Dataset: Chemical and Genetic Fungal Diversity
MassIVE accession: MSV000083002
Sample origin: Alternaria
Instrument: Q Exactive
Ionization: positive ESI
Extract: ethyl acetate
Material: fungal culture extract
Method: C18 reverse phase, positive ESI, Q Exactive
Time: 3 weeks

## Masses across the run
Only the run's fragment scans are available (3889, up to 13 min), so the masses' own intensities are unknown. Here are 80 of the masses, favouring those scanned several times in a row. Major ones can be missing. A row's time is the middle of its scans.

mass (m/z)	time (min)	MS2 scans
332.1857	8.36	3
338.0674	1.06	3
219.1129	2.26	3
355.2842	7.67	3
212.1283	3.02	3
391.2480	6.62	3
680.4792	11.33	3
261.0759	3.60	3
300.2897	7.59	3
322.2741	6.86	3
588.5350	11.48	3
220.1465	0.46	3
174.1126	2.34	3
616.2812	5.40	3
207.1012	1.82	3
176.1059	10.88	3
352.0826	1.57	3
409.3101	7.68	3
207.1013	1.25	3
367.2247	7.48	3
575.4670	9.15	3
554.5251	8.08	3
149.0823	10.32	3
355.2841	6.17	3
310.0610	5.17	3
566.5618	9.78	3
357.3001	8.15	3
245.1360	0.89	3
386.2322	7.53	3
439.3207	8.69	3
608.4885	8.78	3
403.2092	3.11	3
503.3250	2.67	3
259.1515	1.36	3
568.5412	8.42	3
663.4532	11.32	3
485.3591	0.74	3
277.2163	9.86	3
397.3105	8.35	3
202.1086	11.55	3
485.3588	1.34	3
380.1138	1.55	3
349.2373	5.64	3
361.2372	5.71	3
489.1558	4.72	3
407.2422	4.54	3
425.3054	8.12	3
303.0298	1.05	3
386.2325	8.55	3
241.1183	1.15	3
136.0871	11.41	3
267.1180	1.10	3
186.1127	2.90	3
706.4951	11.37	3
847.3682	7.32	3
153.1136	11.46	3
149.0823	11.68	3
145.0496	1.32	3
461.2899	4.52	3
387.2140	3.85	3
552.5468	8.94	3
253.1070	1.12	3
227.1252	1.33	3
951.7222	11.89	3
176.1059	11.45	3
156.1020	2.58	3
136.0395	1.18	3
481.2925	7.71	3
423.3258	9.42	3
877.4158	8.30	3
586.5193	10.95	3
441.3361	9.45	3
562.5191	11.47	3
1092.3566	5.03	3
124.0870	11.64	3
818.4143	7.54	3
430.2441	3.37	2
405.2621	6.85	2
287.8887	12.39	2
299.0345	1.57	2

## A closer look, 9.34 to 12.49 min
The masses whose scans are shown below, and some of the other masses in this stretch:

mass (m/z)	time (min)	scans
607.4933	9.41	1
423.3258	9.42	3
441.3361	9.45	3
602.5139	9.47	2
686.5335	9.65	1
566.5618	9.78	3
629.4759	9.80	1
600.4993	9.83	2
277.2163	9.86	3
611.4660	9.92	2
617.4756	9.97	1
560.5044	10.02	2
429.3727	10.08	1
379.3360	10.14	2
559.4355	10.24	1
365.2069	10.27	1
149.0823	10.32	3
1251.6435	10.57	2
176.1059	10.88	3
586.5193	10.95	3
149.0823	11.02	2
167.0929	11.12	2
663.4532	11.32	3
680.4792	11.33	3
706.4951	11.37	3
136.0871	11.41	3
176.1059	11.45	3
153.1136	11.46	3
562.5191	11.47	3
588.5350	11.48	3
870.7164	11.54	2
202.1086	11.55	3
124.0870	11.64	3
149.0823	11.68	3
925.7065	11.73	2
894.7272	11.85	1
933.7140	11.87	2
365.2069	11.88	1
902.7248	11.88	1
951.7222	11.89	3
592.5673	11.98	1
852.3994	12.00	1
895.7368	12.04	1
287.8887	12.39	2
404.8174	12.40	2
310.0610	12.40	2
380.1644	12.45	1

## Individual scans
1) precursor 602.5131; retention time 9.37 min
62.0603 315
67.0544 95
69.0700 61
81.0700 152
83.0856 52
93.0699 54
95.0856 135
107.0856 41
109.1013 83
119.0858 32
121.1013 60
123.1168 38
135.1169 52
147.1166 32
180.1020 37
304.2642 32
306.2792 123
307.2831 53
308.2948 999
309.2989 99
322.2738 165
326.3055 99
Ion formula probably C38H68NO4+. (p = 0.59).
Annotated peaks:
  62.0603: C2H8NO+
  67.0544: C5H7+
  69.0700: C5H9+
  81.0700: C6H9+
  83.0856: C6H11+
  93.0699: C7H9+
  95.0856: C7H11+
  107.0856: C8H11+
  109.1013: C8H13+
  135.1169: C10H15+
  306.2792: C20H36NO+
  308.2948: C20H38NO+
  322.2738: C20H36NO2+
  326.3055: C20H40NO2+

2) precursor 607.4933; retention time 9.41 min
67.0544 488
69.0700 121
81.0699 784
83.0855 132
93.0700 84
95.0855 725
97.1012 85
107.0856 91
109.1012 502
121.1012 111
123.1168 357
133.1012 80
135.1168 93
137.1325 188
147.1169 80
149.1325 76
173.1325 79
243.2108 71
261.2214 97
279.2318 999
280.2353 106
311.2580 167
Ion formula probably C37H67O6+. (p = 0.54).
Annotated peaks:
  67.0544: C5H7+
  69.0700: C5H9+
  81.0699: C6H9+
  83.0855: C6H11+
  93.0700: C7H9+
  95.0855: C7H11+
  97.1012: C7H13+
  107.0856: C8H11+
  109.1012: C8H13+
  123.1168: C9H15+
  133.1012: C10H13+
  135.1168: C10H15+
  137.1325: C10H17+
  147.1169: C11H15+
  149.1325: C11H17+
  173.1325: C13H17+
  243.2108: C18H27+
  261.2214: C18H29O+
  279.2318: C18H31O2+
  311.2580: C19H35O3+

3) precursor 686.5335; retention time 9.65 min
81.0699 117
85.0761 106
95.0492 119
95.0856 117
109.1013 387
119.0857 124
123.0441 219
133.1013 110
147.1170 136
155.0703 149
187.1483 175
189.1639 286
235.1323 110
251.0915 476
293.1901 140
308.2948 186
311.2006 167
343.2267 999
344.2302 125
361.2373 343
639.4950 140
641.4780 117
By mass alone: 155.0703 C8H11O3+, 147.1170 C11H15+, 133.1013 C10H13+, 123.0441 C7H7O2+, 119.0857 C9H11+, 109.1013 C8H13+, 95.0856 C7H11+, 95.0492 C6H7O+, 85.0761 C4H9N2+, 81.0699 C6H9+.

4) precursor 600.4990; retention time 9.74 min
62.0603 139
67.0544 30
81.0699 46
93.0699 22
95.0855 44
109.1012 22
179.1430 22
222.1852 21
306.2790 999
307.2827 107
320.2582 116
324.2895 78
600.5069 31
Ion formula probably C38H66NO4+. This ion alone may not settle the call. (p = 0.59).
Annotated peaks:
  62.0603: C2H8NO+
  81.0699: C6H9+
  95.0855: C7H11+
  306.2790: C20H36NO+
  320.2582: C20H34NO2+
  324.2895: C20H38NO2+

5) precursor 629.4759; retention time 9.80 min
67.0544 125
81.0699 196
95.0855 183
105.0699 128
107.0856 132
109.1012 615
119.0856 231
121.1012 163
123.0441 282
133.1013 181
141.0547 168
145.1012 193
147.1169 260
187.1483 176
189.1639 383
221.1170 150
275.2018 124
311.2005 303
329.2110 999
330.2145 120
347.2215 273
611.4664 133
Likely formula C39H64O6 ([M+H]+, ion C39H65O6+). (p = 0.93).
Annotated peaks:
  67.0544: C5H7+
  81.0699: C6H9+
  95.0855: C7H11+
  105.0699: C8H9+
  107.0856: C8H11+
  109.1012: C8H13+
  119.0856: C9H11+
  123.0441: C7H7O2+
  133.1013: C10H13+
  141.0547: C7H9O3+
  145.1012: C11H13+
  147.1169: C11H15+
  187.1483: C14H19+
  189.1639: C14H21+
  221.1170: C13H17O3+
  311.2005: C21H27O2+
  329.2110: C21H29O3+
  347.2215: C21H31O4+
  611.4664: C39H63O5+ (loss of H2O)

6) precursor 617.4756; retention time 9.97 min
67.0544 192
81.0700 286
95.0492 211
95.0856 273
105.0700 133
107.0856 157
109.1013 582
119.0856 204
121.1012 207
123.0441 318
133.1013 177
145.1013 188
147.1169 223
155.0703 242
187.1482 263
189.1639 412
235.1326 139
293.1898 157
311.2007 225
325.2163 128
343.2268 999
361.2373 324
Ranked ion formulas (unconfirmed): C38H65O6+, score 0.25. By mass alone: 155.0703 C8H11O3+, 147.1169 C11H15+, 145.1013 C11H13+, 133.1013 C10H13+, 123.0441 C7H7O2+, 119.0856 C9H11+, 109.1013 C8H13+, 107.0856 C8H11+, 105.0700 C8H9+, 95.0856 C7H11+, 95.0492 C6H7O+, 81.0700 C6H9+, 67.0544 C5H7+.

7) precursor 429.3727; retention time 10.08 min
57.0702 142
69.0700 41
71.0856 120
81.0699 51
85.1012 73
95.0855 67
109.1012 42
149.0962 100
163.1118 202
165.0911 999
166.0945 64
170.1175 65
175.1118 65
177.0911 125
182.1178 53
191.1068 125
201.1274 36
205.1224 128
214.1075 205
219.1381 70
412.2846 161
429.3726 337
The ion is C29H49O2+. (p = 0.99). Likely class: Prenol lipids.
Annotated peaks:
  57.0702: C4H9+
  69.0700: C5H9+
  71.0856: C5H11+
  81.0699: C6H9+
  85.1012: C6H13+
  95.0855: C7H11+
  109.1012: C8H13+
  149.0962: C10H13O+
  163.1118: C11H15O+
  165.0911: C10H13O2+
  175.1118: C12H15O+
  177.0911: C11H13O2+
  191.1068: C12H15O2+
  205.1224: C13H17O2+
  219.1381: C14H19O2+
  429.3726: precursor

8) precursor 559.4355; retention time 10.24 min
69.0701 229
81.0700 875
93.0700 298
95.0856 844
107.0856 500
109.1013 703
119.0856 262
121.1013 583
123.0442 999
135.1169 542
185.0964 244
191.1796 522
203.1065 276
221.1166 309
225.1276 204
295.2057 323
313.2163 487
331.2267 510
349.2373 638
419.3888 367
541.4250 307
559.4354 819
The ion is C35H59O5+. (p = 0.99).
Annotated peaks:
  69.0701: C5H9+
  81.0700: C6H9+
  93.0700: C7H9+
  95.0856: C7H11+
  107.0856: C8H11+
  109.1013: C8H13+
  119.0856: C9H11+
  123.0442: C7H7O2+
  135.1169: C10H15+
  185.0964: C13H13O+
  191.1796: C14H23+
  203.1065: C13H15O2+
  221.1166: C13H17O3+
  225.1276: C16H17O+
  295.2057: C21H27O+
  313.2163: C21H29O2+
  331.2267: C21H31O3+
  349.2373: C21H33O4+
  419.3888: C28H51O2+
  541.4250: C35H57O4+ (loss of H2O)
  559.4354: precursor

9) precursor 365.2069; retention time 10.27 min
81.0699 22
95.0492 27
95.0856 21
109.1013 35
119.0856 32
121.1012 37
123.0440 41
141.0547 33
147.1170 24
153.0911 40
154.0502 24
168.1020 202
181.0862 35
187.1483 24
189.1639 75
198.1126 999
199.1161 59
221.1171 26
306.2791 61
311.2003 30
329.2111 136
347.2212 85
Ranked ion formulas (unconfirmed): C19H29N2O5+, score 0.15.

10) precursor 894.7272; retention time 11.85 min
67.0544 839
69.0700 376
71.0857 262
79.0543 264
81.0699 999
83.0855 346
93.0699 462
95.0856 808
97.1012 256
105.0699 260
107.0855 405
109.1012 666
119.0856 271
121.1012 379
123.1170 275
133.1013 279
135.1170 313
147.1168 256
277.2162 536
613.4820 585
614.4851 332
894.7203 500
Ion formula probably C55H98NaO7+. The selected precursor is its M+1 isotope peak. (p = 0.51)

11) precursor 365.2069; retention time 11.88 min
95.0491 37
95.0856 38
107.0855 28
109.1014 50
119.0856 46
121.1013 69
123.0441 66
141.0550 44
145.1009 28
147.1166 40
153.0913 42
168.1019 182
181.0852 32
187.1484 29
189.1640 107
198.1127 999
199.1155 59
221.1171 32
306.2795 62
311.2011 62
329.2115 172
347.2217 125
Ranked ion formulas (unconfirmed): C19H29N2O5+, score 0.27. By mass alone: 123.0441 C7H7O2+, 109.1014 C8H13+.

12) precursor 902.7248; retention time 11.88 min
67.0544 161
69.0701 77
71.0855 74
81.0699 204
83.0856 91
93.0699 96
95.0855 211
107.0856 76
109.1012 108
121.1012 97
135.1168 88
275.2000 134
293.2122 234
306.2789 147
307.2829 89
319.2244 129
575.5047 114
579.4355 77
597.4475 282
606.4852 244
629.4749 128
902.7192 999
By mass alone: 135.1168 C10H15+, 109.1012 C8H13+, 107.0856 C8H11+, 95.0855 C7H11+, 93.0699 C7H9+, 83.0856 C6H11+, 81.0699 C6H9+, 71.0855 C5H11+, 69.0701 C5H9+, 67.0544 C5H7+.

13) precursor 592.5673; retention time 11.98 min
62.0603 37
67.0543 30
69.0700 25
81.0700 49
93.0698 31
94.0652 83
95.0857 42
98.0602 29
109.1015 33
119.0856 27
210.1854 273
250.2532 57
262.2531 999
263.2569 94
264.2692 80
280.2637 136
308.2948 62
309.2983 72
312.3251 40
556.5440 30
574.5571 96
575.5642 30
Tentatively the lipid Cer 38:2;O2 (C38H73NO3, [M+H]+). (p = 0.63).
Annotated peaks:
  81.0700: C6H9+
  94.0652: C6H8N+
  95.0857: C7H11+
  210.1854: C13H24NO+
  250.2532: C17H32N+
  262.2531: C18H32N+
  264.2692: C18H34N+
  280.2637: C18H34NO+
  308.2948: C20H38NO+
  574.5571: C38H72NO2+ (loss of H2O)

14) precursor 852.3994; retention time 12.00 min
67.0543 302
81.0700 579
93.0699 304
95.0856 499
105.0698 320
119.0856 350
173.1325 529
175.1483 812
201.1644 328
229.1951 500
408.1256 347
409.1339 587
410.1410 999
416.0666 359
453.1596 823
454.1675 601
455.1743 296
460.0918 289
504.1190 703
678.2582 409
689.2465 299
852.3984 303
By mass alone: 173.1325 C13H17+, 119.0856 C9H11+, 105.0698 C8H9+, 95.0856 C7H11+, 93.0699 C7H9+, 81.0700 C6H9+, 67.0543 C5H7+.

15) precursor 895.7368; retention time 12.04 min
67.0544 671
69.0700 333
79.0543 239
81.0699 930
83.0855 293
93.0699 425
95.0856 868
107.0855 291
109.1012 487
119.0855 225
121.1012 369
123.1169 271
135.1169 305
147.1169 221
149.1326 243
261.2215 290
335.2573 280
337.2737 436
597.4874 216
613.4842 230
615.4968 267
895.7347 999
Ion formula probably C55H100NaO7+.
Annotated peaks:
  67.0544: C5H7+
  69.0700: C5H9+
  79.0543: C6H7+
  81.0699: C6H9+
  83.0855: C6H11+
  93.0699: C7H9+
  95.0856: C7H11+
  107.0855: C8H11+
  109.1012: C8H13+
  119.0855: C9H11+
  123.1169: C9H15+
  135.1169: C10H15+
  147.1169: C11H15+
  149.1326: C11H17+
  261.2215: C18H29O+
  335.2573: C21H35O3+
  337.2737: C21H37O3+
  613.4842: C39H65O5+
  895.7347: precursor

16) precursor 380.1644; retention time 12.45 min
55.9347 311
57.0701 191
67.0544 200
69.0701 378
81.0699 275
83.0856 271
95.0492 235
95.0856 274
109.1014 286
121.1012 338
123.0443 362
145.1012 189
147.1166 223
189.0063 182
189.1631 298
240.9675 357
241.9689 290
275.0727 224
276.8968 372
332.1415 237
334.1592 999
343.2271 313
Precursor loses CH2O2 to 334.1592. By mass alone: 147.1166 C11H15+, 145.1012 C11H13+, 123.0443 C7H7O2+, 109.1014 C8H13+, 95.0856 C7H11+, 95.0492 C6H7O+, 83.0856 C6H11+, 81.0699 C6H9+, 69.0701 C5H9+, 67.0544 C5H7+, 57.0701 C4H9+.

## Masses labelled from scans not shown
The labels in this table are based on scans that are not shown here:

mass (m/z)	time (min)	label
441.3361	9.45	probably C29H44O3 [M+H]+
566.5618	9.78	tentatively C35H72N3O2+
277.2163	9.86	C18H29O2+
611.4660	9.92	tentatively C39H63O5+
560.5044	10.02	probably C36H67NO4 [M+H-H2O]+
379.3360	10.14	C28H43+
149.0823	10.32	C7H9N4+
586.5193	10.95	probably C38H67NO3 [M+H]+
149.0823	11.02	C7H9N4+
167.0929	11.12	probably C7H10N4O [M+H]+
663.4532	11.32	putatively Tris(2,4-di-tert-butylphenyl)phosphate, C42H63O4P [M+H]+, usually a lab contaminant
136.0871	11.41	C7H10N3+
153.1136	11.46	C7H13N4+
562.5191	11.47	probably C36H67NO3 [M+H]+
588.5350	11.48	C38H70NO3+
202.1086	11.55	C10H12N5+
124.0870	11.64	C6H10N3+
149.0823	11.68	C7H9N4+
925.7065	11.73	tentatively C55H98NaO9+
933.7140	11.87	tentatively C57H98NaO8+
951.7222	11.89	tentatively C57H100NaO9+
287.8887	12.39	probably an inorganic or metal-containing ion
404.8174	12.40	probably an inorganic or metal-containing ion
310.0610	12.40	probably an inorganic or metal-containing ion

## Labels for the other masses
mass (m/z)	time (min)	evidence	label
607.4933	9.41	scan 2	tentatively C37H67O6+
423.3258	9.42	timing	probably [M+H-H2O]+ of the molecule that gives 441.3361 (C29H44O3)
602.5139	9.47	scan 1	tentatively C38H68NO4+
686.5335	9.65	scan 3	not assigned
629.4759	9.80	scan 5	probably C39H64O6 [M+H]+
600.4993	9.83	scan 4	tentatively C38H66NO4+
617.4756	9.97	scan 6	not assigned
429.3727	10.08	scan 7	C29H49O2+
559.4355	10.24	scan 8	C35H59O5+
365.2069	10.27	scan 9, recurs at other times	not assigned (perhaps background, or a peak's tail)
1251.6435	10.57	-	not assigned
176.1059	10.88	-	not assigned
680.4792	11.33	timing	probably [M+NH4]+ of the molecule that gives 663.4532 (putatively Tris(2,4-di-tert-butylphenyl)phosphate), usually a lab contaminant
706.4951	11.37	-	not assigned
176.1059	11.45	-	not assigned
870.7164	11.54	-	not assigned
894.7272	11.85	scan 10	perhaps an isotope peak of C55H98NaO7+
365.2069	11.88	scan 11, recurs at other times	not assigned (perhaps background, or a peak's tail)
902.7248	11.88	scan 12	not assigned
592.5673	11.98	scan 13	tentatively Cer 38:2;O2, C38H73NO3 [M+H]+
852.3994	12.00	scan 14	not assigned
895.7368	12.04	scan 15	tentatively C55H100NaO7+
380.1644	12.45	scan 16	not assigned

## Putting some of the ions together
- At 9.45 min, 2 masses probably come from one molecule, C29H44O3: 441.3361 [M+H]+ and 423.3258 [M+H-H2O]+.
- At 11.32 min, 2 masses probably come from one molecule, putatively Tris(2,4-di-tert-butylphenyl)phosphate (C42H63O4P), usually a lab contaminant: 663.4532 [M+H]+ and 680.4792 [M+NH4]+.